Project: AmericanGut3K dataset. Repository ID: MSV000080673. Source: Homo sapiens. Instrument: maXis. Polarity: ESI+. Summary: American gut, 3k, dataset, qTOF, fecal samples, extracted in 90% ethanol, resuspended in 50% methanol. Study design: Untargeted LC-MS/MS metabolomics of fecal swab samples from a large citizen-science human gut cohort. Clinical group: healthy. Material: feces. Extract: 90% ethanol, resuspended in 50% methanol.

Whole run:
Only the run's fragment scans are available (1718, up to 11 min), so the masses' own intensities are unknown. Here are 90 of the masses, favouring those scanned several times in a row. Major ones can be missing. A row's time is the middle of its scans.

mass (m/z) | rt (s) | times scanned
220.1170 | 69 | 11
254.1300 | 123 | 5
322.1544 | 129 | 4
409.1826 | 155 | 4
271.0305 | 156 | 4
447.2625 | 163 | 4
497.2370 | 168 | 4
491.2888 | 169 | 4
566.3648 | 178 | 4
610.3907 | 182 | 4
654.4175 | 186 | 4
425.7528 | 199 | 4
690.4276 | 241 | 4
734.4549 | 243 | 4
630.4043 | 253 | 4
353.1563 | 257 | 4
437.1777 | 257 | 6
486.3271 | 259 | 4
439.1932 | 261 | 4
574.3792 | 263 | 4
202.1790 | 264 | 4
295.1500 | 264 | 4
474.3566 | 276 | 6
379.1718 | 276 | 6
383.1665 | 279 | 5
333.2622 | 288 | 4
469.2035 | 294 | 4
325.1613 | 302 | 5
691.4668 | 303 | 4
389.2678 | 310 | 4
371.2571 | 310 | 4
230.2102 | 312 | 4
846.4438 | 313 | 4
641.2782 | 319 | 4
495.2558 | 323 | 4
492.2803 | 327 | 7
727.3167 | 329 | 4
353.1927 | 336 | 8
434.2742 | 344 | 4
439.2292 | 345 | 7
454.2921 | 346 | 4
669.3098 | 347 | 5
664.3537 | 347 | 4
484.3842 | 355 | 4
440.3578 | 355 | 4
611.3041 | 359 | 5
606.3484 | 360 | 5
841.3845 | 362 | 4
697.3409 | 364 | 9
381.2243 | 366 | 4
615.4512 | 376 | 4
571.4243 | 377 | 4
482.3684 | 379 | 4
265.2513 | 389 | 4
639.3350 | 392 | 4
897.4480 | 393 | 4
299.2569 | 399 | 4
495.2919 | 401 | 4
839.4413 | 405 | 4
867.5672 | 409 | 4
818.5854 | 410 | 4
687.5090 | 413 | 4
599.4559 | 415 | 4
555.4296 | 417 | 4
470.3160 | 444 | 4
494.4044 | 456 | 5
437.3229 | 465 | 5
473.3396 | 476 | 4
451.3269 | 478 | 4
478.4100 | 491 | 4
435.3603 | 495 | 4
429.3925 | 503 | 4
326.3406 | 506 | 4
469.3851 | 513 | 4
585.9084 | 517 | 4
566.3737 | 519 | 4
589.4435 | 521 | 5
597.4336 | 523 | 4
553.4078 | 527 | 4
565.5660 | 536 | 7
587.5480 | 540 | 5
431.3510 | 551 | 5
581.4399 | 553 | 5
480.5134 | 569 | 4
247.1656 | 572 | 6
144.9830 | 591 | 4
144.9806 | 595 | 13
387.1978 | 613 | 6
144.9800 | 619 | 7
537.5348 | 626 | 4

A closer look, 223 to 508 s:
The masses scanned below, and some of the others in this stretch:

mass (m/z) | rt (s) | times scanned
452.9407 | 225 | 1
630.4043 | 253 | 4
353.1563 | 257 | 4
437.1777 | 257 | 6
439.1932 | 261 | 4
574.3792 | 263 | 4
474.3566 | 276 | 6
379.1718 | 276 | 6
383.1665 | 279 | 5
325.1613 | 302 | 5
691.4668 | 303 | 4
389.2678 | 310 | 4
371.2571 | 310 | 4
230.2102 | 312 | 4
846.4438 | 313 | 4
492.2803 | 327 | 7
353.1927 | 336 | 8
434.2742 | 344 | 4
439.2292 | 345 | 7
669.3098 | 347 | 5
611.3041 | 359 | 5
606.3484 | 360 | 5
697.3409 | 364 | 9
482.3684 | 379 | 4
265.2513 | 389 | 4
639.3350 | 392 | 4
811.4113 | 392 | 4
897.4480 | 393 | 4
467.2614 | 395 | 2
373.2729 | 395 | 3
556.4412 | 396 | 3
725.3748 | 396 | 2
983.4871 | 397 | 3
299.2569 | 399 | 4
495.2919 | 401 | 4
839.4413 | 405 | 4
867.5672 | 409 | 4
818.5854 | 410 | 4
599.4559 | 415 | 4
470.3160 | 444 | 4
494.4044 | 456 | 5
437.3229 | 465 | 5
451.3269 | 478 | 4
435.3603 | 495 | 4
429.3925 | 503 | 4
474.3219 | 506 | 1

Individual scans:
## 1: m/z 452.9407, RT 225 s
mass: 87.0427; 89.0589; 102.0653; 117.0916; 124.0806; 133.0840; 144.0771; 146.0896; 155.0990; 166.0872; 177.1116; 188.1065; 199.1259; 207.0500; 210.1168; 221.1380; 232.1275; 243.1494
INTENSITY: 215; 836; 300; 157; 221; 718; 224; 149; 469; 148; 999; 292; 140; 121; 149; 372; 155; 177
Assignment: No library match. No formula scored well. Small ions: 117.0916 C6H13O2+, 102.0653 C3H8N3O+, 89.0589 C4H9O2+. Commonly read as 89.0589 (polyethylene glycol unit), though other structures fit.

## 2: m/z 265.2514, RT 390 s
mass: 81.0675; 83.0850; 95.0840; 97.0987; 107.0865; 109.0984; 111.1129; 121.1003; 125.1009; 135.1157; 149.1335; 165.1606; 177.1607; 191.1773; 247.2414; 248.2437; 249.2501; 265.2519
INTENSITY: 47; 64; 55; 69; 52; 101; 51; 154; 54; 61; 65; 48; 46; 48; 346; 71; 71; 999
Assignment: Ion formula C18H33O+; adduct and structure open.

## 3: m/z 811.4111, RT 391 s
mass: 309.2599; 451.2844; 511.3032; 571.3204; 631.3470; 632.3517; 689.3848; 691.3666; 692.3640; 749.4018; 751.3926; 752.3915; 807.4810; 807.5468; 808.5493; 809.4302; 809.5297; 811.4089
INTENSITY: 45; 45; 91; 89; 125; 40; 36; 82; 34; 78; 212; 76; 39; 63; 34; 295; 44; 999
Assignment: Best ion formula, uncertain: C39H64NaO16+. A better scan would help confirm this. Estimated probability 0.81.
Peak formulas, by exact mass: 811.4089: precursor; 751.3926: C39H59O14+; 749.4018: C38H62NaO13+ (loss of CH2O3); 692.3640: C33H56O15+•; 631.3470: C33H52NaO10+; 571.3204: C31H48NaO8+; 511.3032: C29H44NaO6+

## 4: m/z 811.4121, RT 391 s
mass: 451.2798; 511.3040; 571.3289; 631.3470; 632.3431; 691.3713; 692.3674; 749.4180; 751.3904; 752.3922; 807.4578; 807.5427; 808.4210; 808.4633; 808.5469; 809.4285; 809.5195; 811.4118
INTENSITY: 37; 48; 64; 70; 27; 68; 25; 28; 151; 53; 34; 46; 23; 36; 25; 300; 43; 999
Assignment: Best ion formula, uncertain: C39H64NaO16+. A better scan would help confirm this. Estimated probability 0.81.
Peak formulas, by exact mass: 811.4118: precursor; 691.3713: C37H55O12+; 631.3470: C33H52NaO10+; 571.3289: C26H51O13+; 511.3040: C29H44NaO6+; 451.2798: C27H40NaO4+

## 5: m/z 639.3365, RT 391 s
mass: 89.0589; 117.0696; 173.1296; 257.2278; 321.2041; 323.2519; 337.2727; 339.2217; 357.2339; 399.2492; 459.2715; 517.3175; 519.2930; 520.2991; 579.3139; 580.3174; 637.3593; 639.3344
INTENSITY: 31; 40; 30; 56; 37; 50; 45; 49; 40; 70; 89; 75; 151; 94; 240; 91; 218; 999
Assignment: Best ion formula, uncertain: C31H52NaO12+. A better scan would help confirm this. Estimated probability 0.77.
Peak formulas, by exact mass: 639.3344: precursor; 579.3139: C29H48NaO10+ (loss of C2H4O2); 459.2715: C25H40NaO6+; 399.2492: C23H36NaO4+; 117.0696: C9H9+; 89.0589: C4H9O2+

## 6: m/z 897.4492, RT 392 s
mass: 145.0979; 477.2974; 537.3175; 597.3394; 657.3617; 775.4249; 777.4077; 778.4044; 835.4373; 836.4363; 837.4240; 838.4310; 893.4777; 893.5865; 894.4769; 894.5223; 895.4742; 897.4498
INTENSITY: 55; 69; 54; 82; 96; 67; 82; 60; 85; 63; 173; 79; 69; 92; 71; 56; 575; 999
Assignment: Best ion formula, uncertain: C43H70NaO18+. A better scan would help confirm this.

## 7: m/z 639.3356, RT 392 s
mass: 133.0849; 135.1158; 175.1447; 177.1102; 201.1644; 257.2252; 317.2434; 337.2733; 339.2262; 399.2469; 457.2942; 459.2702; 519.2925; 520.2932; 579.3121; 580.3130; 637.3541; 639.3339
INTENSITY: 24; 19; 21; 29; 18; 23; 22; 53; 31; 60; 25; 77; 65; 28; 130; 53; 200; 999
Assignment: Best ion formula, uncertain: C31H52NaO12+. A better scan would help confirm this. Estimated probability 0.79.
Peak formulas, by exact mass: 639.3339: precursor; 579.3121: C29H48NaO10+ (loss of C2H4O2); 459.2702: C25H40NaO6+; 337.2733: C21H37O3+; 317.2434: C19H34NaO2+; 257.2252: C19H29+; 201.1644: C15H21+; 135.1158: C10H15+; 133.0849: C6H13O3+

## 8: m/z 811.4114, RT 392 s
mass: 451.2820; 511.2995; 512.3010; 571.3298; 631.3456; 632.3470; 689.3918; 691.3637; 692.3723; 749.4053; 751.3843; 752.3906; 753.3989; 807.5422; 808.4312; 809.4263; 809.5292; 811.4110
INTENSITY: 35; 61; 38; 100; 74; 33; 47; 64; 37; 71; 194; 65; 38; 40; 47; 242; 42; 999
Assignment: Best ion formula, uncertain: C39H64NaO16+. A better scan would help confirm this. Estimated probability 0.77.
Peak formulas, by exact mass: 811.4110: precursor; 753.3989: C37H62NaO14+ (loss of C2H2O2); 751.3843: C37H60NaO14+ (loss of C2H4O2); 749.4053: C38H62NaO13+ (loss of CH2O3); 631.3456: C33H52NaO10+; 571.3298: C26H51O13+; 511.2995: C29H44NaO6+; 451.2820: C27H40NaO4+

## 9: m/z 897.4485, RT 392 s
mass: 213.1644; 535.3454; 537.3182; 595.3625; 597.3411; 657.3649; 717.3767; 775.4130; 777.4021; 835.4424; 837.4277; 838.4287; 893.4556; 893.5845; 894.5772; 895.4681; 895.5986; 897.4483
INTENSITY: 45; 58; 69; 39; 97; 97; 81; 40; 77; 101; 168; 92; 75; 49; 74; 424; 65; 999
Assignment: Best ion formula, uncertain: C43H70NaO18+. A better scan would help confirm this. Estimated probability 0.71.
Peak formulas, by exact mass: 897.4483: precursor; 835.4424: C42H68NaO15+ (loss of CH2O3); 775.4130: C38H63O16+; 717.3767: C37H58NaO12+; 537.3182: C31H46NaO6+; 213.1644: C16H21+

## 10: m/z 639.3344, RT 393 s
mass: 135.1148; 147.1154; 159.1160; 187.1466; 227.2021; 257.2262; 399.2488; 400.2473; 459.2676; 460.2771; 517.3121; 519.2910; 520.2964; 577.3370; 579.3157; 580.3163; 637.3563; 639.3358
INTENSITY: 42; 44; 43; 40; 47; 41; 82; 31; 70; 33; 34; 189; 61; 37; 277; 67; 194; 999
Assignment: Best ion formula, uncertain: C31H52NaO12+. A better scan would help confirm this. Estimated probability 0.78.
Peak formulas, by exact mass: 639.3358: precursor; 577.3370: C30H50NaO9+ (loss of CH2O3); 460.2771: C25H41NaO6+•; 399.2488: C23H36NaO4+; 257.2262: C19H29+; 187.1466: C14H19+; 159.1160: C12H15+

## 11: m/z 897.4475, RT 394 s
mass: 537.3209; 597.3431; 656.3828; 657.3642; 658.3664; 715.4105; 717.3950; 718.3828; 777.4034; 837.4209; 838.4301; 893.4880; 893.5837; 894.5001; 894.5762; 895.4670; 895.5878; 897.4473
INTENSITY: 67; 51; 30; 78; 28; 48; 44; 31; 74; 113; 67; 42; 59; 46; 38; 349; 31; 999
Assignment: Best ion formula, uncertain: C43H70NaO18+. A better scan would help confirm this. Estimated probability 0.71.
Peak formulas, by exact mass: 897.4473: precursor; 837.4209: C41H66NaO16+ (loss of C2H4O2)

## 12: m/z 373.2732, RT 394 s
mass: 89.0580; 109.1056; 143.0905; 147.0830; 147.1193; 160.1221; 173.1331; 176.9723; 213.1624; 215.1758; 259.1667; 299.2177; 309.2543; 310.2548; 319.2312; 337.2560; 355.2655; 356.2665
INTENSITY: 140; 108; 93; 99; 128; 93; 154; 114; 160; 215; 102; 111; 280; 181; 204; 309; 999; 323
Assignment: Ion formula C24H37O3+; adduct and structure open. A better scan would help confirm this. Some main peaks are unassigned, so the spectrum may be mixed.

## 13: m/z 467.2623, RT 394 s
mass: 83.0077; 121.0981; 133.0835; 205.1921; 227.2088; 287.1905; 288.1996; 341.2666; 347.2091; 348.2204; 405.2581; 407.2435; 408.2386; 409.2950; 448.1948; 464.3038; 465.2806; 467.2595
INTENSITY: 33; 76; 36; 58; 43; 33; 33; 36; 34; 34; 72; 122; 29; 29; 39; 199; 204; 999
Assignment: Best ion formula, uncertain: C23H40NaO8+. A better scan would help confirm this.

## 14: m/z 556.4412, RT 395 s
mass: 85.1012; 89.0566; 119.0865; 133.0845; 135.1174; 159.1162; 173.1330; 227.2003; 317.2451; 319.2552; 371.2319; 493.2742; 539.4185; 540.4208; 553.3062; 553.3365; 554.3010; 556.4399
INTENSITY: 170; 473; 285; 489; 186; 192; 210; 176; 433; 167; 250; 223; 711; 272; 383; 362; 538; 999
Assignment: C28H62NO9+; most likely C28H58O9 as [M+NH4]+. No structure assigned.

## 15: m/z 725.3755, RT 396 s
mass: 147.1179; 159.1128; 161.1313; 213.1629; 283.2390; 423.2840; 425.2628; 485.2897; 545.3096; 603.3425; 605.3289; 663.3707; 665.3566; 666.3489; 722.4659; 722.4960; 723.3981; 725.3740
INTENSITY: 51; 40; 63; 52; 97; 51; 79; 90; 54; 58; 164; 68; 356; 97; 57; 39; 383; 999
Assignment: Best ion formula, uncertain: C35H58NaO14+. A better scan would help confirm this.

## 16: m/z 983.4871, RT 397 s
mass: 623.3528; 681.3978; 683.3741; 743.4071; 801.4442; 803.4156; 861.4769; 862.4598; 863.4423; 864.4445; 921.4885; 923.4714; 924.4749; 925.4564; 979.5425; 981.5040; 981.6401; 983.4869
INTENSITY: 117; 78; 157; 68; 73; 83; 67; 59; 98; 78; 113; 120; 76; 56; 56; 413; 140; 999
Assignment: Best ion formula, uncertain: C47H76NaO20+. A better scan would help confirm this.

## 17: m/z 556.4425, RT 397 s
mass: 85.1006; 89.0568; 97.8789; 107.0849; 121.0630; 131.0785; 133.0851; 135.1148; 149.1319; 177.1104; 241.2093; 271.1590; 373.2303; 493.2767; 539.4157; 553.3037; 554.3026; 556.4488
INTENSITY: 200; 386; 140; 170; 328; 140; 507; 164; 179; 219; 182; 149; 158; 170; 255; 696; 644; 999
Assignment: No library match. No formula scored well. Losses from the precursor: NH3 to 539.4157. Small ions: 149.1319 C11H17+, 107.0849 C8H11+, 85.1006 C6H13+.

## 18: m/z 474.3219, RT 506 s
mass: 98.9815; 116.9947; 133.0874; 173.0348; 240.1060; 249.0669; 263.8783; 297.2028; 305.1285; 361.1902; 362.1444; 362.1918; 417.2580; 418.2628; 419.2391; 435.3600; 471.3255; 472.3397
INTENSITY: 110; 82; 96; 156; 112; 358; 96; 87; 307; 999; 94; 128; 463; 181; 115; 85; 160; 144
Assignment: Best ion formula, uncertain: C29H46O3P+. What was isolated is the M+1 isotope of that ion. Estimated probability 0.70.

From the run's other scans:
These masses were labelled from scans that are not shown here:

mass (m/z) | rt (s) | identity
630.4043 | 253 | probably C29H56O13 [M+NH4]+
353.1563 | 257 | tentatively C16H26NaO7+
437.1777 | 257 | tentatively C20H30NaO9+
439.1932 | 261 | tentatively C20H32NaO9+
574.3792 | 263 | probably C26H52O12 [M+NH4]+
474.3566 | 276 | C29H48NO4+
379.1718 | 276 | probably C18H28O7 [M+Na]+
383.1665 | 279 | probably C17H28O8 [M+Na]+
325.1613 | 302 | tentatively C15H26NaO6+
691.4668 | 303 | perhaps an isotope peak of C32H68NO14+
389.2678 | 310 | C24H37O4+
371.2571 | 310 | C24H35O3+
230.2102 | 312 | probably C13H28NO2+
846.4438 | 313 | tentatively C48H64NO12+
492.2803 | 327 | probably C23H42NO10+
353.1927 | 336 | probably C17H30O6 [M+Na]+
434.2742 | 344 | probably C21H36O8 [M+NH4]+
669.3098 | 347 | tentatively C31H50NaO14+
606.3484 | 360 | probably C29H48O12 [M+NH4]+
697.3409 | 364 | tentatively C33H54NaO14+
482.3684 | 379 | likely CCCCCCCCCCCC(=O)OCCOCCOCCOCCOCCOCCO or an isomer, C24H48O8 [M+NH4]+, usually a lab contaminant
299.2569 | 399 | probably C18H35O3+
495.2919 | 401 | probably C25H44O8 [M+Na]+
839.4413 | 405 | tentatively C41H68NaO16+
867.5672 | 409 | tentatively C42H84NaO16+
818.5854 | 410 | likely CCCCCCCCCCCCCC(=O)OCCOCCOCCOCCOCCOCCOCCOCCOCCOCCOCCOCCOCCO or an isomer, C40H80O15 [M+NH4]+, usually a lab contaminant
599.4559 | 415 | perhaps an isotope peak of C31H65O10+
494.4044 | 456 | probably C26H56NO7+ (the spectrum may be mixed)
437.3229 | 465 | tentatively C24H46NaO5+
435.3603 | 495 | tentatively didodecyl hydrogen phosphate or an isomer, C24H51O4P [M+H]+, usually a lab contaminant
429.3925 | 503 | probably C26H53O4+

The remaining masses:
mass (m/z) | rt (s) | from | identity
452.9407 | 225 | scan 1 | unknown
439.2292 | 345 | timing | probably [M+Na]+ of the molecule that gives 434.2742 (C21H36O8)
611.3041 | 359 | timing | probably [M+Na]+ of the molecule that gives 606.3484 (C29H48O12)
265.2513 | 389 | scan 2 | probably C18H33O+
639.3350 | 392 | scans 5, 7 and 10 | tentatively C31H52NaO12+
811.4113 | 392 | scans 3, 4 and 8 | tentatively C39H64NaO16+
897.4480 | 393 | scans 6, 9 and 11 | tentatively C43H70NaO18+
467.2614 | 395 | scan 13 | tentatively C23H40NaO8+
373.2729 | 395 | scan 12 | probably C24H37O3+ (the spectrum may be mixed)
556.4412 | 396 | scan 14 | probably C28H58O9 [M+NH4]+
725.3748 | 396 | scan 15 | tentatively C35H58NaO14+
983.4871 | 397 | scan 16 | tentatively C47H76NaO20+
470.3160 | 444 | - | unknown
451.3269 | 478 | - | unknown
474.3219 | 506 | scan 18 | perhaps an isotope peak of C29H46O3P+

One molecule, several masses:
- At 344 s, 2 masses probably come from one molecule, C21H36O8: 434.2742 [M+NH4]+ and 439.2292 [M+Na]+.
- At 360 s, 2 masses probably come from one molecule, C29H48O12: 606.3484 [M+NH4]+ and 611.3041 [M+Na]+.